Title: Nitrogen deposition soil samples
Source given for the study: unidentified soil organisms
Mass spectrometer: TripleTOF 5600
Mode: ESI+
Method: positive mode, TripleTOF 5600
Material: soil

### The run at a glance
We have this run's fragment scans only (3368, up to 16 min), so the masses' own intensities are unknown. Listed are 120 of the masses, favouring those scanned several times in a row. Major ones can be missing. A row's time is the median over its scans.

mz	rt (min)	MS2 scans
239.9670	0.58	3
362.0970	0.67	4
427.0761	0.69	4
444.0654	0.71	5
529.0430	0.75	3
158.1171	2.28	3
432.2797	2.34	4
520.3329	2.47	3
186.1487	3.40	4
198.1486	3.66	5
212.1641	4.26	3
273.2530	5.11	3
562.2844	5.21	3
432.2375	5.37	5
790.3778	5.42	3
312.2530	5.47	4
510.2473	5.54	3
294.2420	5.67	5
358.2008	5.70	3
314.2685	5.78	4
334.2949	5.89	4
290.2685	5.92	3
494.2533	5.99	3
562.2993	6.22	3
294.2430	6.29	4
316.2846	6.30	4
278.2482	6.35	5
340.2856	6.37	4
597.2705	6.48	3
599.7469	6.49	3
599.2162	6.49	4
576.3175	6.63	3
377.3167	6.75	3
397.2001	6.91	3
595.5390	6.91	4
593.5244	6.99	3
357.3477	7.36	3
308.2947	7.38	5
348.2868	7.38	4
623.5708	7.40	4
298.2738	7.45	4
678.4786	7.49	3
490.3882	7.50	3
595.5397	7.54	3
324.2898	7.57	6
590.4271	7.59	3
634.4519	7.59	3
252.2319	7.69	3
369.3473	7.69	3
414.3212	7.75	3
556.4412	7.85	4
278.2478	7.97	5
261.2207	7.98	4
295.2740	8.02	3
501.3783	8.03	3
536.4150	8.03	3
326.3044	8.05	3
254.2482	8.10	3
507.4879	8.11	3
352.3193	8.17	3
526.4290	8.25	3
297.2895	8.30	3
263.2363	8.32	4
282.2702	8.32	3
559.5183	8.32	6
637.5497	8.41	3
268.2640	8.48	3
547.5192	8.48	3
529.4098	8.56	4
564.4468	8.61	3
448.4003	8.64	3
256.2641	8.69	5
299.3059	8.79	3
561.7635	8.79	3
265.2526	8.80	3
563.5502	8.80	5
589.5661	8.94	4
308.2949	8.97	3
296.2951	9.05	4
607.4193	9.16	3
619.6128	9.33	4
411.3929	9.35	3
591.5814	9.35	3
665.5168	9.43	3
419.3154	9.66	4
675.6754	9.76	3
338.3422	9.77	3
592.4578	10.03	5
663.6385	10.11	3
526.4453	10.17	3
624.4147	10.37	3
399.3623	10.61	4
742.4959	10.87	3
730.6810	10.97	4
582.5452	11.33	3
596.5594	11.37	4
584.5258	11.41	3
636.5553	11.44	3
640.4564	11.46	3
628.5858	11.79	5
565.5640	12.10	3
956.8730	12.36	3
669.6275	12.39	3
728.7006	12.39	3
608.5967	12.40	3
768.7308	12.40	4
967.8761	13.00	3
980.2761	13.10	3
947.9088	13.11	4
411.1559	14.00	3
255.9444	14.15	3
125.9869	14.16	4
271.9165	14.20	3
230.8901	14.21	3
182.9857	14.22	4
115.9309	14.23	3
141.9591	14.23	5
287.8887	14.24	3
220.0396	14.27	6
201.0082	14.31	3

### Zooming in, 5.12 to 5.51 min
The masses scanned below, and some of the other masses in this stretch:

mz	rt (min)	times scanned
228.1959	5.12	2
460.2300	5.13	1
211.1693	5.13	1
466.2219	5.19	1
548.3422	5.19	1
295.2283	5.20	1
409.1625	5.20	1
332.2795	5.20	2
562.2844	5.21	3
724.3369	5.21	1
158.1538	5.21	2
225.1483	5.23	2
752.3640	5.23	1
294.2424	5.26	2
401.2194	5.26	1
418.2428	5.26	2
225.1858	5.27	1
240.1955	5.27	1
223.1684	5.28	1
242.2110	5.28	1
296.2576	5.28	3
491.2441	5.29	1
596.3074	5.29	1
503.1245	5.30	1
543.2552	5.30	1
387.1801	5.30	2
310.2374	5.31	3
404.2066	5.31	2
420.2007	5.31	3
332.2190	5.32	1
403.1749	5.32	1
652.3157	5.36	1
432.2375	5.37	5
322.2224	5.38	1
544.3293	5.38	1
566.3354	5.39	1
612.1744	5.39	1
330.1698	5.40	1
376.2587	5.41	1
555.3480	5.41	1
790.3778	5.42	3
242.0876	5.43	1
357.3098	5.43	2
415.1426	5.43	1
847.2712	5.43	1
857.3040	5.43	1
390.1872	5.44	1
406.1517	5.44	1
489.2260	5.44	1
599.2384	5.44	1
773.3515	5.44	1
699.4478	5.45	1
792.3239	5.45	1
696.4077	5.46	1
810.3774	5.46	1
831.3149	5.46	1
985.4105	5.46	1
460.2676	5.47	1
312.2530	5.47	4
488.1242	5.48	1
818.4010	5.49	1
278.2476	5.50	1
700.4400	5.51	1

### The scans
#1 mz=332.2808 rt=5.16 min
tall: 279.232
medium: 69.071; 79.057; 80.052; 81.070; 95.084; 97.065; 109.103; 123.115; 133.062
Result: Ion formula probably C18H38NO4+. Confidence 0.60.
Peaks:
69.071: C5H9+
81.070: C6H9+
95.084: C7H11+
97.065: C6H9O+
279.232: C18H31O2+ (loss of 2 H2O + NH3)

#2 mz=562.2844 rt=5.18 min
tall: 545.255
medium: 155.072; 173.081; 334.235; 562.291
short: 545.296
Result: Ion formula probably C26H44NO12+. Confidence 0.69.
Peaks:
173.081: C8H13O4+
562.291: C26H44NO12+ (precursor)

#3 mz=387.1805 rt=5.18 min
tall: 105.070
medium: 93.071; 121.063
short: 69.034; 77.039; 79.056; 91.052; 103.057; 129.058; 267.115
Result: Ion C22H27O6+, likely [M+H]+ of C22H26O6; structure open. A better scan would help confirm this. Confidence 0.74.
Ranked candidates for C22H26O6 [M+H]+:
33% Cc1ccc(C2OC3COC(c4ccc(C)cc4)OC3C(C(O)CO)O2)cc1
8% Cc1ccc(C2OC3COC(c4ccccc4C)OC3C(C(O)CO)O2)cc1
4% Cc1cccc(C2OC3COC(c4cccc(C)c4)OC3C(C(O)CO)O2)c1
55% something else
Peaks:
69.034: C4H5O+
77.039: C6H5+
93.071: C7H9+
105.070: C8H9+

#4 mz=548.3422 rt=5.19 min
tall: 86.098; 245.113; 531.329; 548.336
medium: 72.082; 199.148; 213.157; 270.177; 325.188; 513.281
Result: By mass alone: 86.098 C5H12N+, 72.082 C4H10N+. Possible markers: 86.098 (leucine or isoleucine immonium).

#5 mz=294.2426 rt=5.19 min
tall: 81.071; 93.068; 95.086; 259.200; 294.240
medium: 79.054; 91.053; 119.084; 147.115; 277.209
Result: By mass alone: 95.086 C7H11+, 81.071 C6H9+, 79.054 C6H7+.

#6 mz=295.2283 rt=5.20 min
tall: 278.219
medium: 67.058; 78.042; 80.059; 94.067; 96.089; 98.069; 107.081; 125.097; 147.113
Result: The ion is C18H31O3+. A better scan would help confirm this. Some main peaks are unassigned, so the spectrum may be mixed.

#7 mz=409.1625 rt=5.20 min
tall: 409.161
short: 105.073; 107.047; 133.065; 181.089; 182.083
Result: Ion formula probably C22H26NaO6+. Another ion of the same compound would help confirm this.

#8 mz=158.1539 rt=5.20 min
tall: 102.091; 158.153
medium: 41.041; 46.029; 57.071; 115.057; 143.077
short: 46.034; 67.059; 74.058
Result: Ion formula probably C9H20NO+. This spectrum alone may not be enough to confirm it. Confidence 0.83.
Peaks:
46.029: CH4NO+
102.091: C5H12NO+ (loss of C4H8)
158.153: C9H20NO+ (precursor)

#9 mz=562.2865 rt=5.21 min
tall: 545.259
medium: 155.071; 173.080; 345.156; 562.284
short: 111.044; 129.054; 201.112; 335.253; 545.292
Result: Ion formula probably C26H44NO12+. Confidence 0.69.
Peaks:
111.044: C6H7O2+
155.071: C8H11O3+
173.080: C8H13O4+
201.112: C10H17O4+
345.156: C16H25O8+
545.259: C26H41O12+ (loss of NH3)
562.284: C26H44NO12+ (precursor)

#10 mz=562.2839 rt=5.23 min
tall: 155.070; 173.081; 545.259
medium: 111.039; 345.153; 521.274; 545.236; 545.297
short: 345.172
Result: Ion formula probably C26H44NO12+. Confidence 0.69.
Peaks:
155.070: C8H11O3+
173.081: C8H13O4+
345.153: C16H25O8+
545.259: C26H41O12+ (loss of NH3)

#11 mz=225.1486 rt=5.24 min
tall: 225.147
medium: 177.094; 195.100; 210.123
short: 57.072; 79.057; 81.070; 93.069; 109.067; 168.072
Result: The ion is C13H21O3+.

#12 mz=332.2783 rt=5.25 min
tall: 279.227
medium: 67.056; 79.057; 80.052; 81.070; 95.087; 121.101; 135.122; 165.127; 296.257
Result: Ion formula probably C18H38NO4+.

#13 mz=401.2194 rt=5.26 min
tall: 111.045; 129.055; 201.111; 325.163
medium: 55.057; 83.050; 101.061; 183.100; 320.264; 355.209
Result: Ion formula probably C20H33O8+. A better scan would help confirm this. Confidence 0.83.
Peaks:
83.050: C5H7O+
101.061: C5H9O2+
111.045: C6H7O2+
129.055: C6H9O3+
325.163: C17H25O6+ (loss of C3H8O2)
355.209: C19H31O6+ (loss of CH2O2)

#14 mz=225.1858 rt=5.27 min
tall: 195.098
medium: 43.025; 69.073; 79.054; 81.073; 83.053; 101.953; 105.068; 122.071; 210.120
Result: Ion formula probably C14H25O2+. A better scan would help confirm this.

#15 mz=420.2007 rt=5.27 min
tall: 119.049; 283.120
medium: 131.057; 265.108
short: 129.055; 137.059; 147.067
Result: Ion C22H30NO7+, likely [M+NH4]+ of C22H26O7; structure open. Confidence 0.89.
Peaks:
119.049: C8H7O+
129.055: C6H9O3+
137.059: C8H9O2+
265.108: C14H17O5+
283.120: C14H19O6+

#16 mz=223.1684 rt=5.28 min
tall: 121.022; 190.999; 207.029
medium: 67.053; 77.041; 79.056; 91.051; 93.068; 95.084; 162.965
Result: Ion formula probably C14H23O2+. A better scan would help confirm this. Some main peaks are unassigned, so the spectrum may be mixed.

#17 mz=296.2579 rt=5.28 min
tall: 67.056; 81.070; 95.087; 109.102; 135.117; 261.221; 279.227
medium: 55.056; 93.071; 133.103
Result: The ion is C18H34NO2+. Confidence 0.99.
Peaks:
81.070: C6H9+
93.071: C7H9+
95.087: C7H11+
109.102: C8H13+
133.103: C10H13+
135.117: C10H15+
261.221: C18H29O+ (loss of H2O + NH3)

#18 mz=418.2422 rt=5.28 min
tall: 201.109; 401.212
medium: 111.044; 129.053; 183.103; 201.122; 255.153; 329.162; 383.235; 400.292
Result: Ion formula probably C20H36NO8+. A better scan would help confirm this.

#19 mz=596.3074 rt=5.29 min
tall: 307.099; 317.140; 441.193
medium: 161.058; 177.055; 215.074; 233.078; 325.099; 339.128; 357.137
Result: Formula candidates: C25H51NNaO11S+, score 0.11.

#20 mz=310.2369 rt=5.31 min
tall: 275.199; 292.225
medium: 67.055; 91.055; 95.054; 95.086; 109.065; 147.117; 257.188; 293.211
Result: The ion is C18H32NO3+. Confidence 0.99.
Peaks:
67.055: C5H7+
91.055: C7H7+
95.086: C7H11+
109.065: C7H9O+
147.117: C11H15+
275.199: C18H27O2+ (loss of H2O + NH3)
293.211: C18H29O3+ (loss of NH3)

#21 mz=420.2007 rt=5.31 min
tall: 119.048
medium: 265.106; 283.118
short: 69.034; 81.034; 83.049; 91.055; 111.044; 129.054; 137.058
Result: Ion C22H30NO7+, likely [M+NH4]+ of C22H26O7; structure open. Confidence 0.89.
Peaks:
69.034: C4H5O+
81.034: C5H5O+
83.049: C5H7O+
91.055: C7H7+
111.044: C6H7O2+
119.048: C8H7O+
129.054: C6H9O3+
265.106: C14H17O5+
283.118: C14H19O6+

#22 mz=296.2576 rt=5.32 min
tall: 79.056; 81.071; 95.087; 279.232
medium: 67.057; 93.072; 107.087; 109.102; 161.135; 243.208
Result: The ion is C18H34NO2+. Confidence 0.98.
Peaks:
81.071: C6H9+
95.087: C7H11+
107.087: C8H11+
109.102: C8H13+
279.232: C18H31O2+ (loss of NH3)

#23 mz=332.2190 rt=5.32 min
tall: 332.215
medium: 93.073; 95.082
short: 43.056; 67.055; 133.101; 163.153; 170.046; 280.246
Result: By mass alone: 133.101 C10H13+, 67.055 C5H7+.

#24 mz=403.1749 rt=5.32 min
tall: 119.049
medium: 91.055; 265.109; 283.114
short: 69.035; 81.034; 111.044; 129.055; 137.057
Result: Elutes with scan 15, and together they fit one molecule, C22H26O7, as [M+NH4]+ there and [M+H]+ here. The ion is then C22H27O7+.
Peaks:
69.035: C4H5O+
91.055: C7H7+
111.044: C6H7O2+
119.049: C8H7O+
129.055: C6H9O3+
265.109: C14H17O5+
283.114: C21H15O+

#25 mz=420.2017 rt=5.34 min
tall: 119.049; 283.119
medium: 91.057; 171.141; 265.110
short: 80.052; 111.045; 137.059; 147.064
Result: Ion C22H30NO7+, likely [M+NH4]+ of C22H26O7; structure open. Confidence 0.89.
Peaks:
111.045: C6H7O2+
119.049: C8H7O+
137.059: C8H9O2+
283.119: C14H19O6+

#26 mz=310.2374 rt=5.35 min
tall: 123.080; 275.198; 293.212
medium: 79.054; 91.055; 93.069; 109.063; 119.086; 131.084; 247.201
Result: The ion is C18H32NO3+. Confidence 0.98.
Ranked candidates for C18H28O3 [M+NH4]+:
20% 17beta-Hydroxy-2-oxa-5alpha-androstan-3-one, CC12CCC3C(CCC4CC(=O)OCC43C)C1CCC2O
80% something else
Peaks:
79.054: C6H7+
91.055: C7H7+
93.069: C7H9+
119.086: C9H11+
123.080: C8H11O+
293.212: C18H29O3+ (loss of NH3)

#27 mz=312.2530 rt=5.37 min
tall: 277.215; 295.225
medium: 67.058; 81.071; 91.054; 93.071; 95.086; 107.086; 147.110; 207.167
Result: The ion is C18H34NO3+. Confidence 1.00.
Peaks:
81.071: C6H9+
91.054: C7H7+
93.071: C7H9+
95.086: C7H11+
107.086: C8H11+
277.215: C18H29O2+ (loss of H2O + NH3)
295.225: C18H31O3+ (loss of NH3)

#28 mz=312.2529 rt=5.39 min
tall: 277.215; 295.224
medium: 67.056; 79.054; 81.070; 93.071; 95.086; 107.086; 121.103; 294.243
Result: The ion is C18H34NO3+. Confidence 1.00.
Peaks:
79.054: C6H7+
81.070: C6H9+
93.071: C7H9+
95.086: C7H11+
107.086: C8H11+
121.103: C9H13+
277.215: C18H29O2+ (loss of H2O + NH3)
294.243: C18H32NO2+ (loss of H2O)

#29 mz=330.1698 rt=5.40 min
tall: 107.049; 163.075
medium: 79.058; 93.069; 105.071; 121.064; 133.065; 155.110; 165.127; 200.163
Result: Likely c1cc(OCC2CO2)ccc1Cc1ccc(OCC2CO2)cc1 or a close isomer (C19H20O4, [M+NH4]+). Confidence 0.76.
Ranked candidates for C19H20O4 [M+NH4]+:
42% c1cc(OCC2CO2)ccc1Cc1ccc(OCC2CO2)cc1
4% c1ccc(OCC2CO2)c(Cc2ccccc2OCC2CO2)c1
54% something else
Peaks:
93.069: C7H9+
105.071: C8H9+
107.049: C7H7O+
121.064: C8H9O+
133.065: C9H9O+
163.075: C10H11O2+
165.127: C11H17O+

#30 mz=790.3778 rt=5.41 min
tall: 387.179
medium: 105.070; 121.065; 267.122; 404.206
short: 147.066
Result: Ion C44H56NO12+, likely [2M+NH4]+ of C22H26O6; structure open. Another ion of the same compound would help confirm this. Confidence 0.82.
Peaks:
105.070: C8H9+
121.065: C8H9O+
267.122: C14H19O5+
387.179: C22H27O6+
404.206: C22H30NO6+

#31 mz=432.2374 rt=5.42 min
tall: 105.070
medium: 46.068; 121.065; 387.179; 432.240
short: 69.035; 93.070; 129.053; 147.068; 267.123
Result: Ion formula probably C24H34NO6+. Confidence 0.85.
Peaks:
69.035: C4H5O+
93.070: C7H9+
105.070: C8H9+
121.065: C8H9O+
267.123: C14H19O5+
387.179: C22H27O6+ (loss of C2H7N)
432.240: C24H34NO6+ (precursor)

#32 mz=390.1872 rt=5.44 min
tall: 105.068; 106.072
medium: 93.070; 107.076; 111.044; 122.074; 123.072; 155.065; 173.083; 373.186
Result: By mass alone: 93.070 C7H9+.

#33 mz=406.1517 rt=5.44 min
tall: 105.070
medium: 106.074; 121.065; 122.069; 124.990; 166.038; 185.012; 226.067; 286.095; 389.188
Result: By mass alone: 105.070 C8H9+.

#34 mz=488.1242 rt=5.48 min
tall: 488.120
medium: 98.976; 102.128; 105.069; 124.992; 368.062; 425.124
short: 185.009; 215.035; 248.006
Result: By mass alone: 102.128 C6H16N+.

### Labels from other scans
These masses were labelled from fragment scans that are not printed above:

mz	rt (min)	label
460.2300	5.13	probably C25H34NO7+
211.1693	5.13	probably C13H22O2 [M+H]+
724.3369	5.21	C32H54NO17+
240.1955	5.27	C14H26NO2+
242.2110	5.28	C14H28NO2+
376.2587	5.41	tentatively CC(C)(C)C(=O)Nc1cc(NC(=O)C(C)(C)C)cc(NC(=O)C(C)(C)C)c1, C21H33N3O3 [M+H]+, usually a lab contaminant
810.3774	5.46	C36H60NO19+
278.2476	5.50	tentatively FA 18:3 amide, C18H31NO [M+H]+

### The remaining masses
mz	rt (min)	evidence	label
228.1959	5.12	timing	probably [M+NH4]+ of the molecule that gives 211.1693 (C13H22O2)
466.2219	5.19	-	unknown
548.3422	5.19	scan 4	unknown
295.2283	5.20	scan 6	probably C18H31O3+ (the spectrum may be mixed)
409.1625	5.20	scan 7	tentatively C22H26NaO6+
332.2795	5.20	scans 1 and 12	tentatively C18H38NO4+
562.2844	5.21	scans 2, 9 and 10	tentatively C26H44NO12+
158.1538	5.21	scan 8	tentatively C9H20NO+
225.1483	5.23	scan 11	probably C13H21O3+
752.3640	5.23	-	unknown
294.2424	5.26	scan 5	unknown
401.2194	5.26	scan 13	tentatively C20H33O8+
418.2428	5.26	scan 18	tentatively C20H36NO8+
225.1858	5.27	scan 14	tentatively C14H25O2+
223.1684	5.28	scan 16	tentatively C14H23O2+ (the spectrum may be mixed)
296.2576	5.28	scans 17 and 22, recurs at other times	C18H34NO2+ (perhaps background, or a peak's tail)
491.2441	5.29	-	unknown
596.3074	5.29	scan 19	unknown
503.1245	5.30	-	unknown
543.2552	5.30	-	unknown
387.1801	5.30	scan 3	probably C22H26O6 [M+H]+
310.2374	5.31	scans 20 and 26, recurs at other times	C18H32NO3+ (perhaps background, or a peak's tail)
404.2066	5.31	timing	probably [M+NH4]+ of the molecule that gives 387.1801 (C22H26O6)
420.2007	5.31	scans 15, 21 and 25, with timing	probably [M+NH4]+ of the molecule that gives 403.1749 (C22H26O7)
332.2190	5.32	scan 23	unknown
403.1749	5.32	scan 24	probably C22H26O7 [M+H]+
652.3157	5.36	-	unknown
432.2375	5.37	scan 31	tentatively C24H34NO6+
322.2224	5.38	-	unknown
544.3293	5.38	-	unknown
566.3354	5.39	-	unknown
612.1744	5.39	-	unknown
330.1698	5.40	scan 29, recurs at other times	likely c1cc(OCC2CO2)ccc1Cc1ccc(OCC2CO2)cc1 or an isomer, C19H20O4 [M+NH4]+, usually a lab contaminant (perhaps background, or a peak's tail)
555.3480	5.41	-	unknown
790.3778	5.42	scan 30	probably C22H26O6 [2M+NH4]+
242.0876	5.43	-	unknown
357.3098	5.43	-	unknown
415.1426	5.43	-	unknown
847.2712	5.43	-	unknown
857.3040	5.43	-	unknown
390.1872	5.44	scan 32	unknown
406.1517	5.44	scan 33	unknown
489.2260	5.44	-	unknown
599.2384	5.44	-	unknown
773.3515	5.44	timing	probably [2M+H]+ of the molecule that gives 790.3778 (C22H26O6)
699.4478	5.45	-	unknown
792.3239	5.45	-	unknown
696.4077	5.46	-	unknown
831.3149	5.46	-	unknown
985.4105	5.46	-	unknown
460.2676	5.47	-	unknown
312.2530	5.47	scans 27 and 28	C18H34NO3+
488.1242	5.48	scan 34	unknown
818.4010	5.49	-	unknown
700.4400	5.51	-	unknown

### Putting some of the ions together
- At 5.13 min, 2 masses probably come from one molecule, C13H22O2: 211.1693 [M+H]+ and 228.1959 [M+NH4]+.
- At 5.30 min, 2 masses probably come from one molecule, C22H26O6: 387.1801 [M+H]+ and 404.2066 [M+NH4]+.
- At 5.32 min, 2 masses probably come from one molecule, C22H26O7: 403.1749 [M+H]+ and 420.2007 [M+NH4]+.
- At 5.42 min, 2 masses probably come from one molecule, C22H26O6: 790.3778 [2M+NH4]+ and 773.3515 [2M+H]+.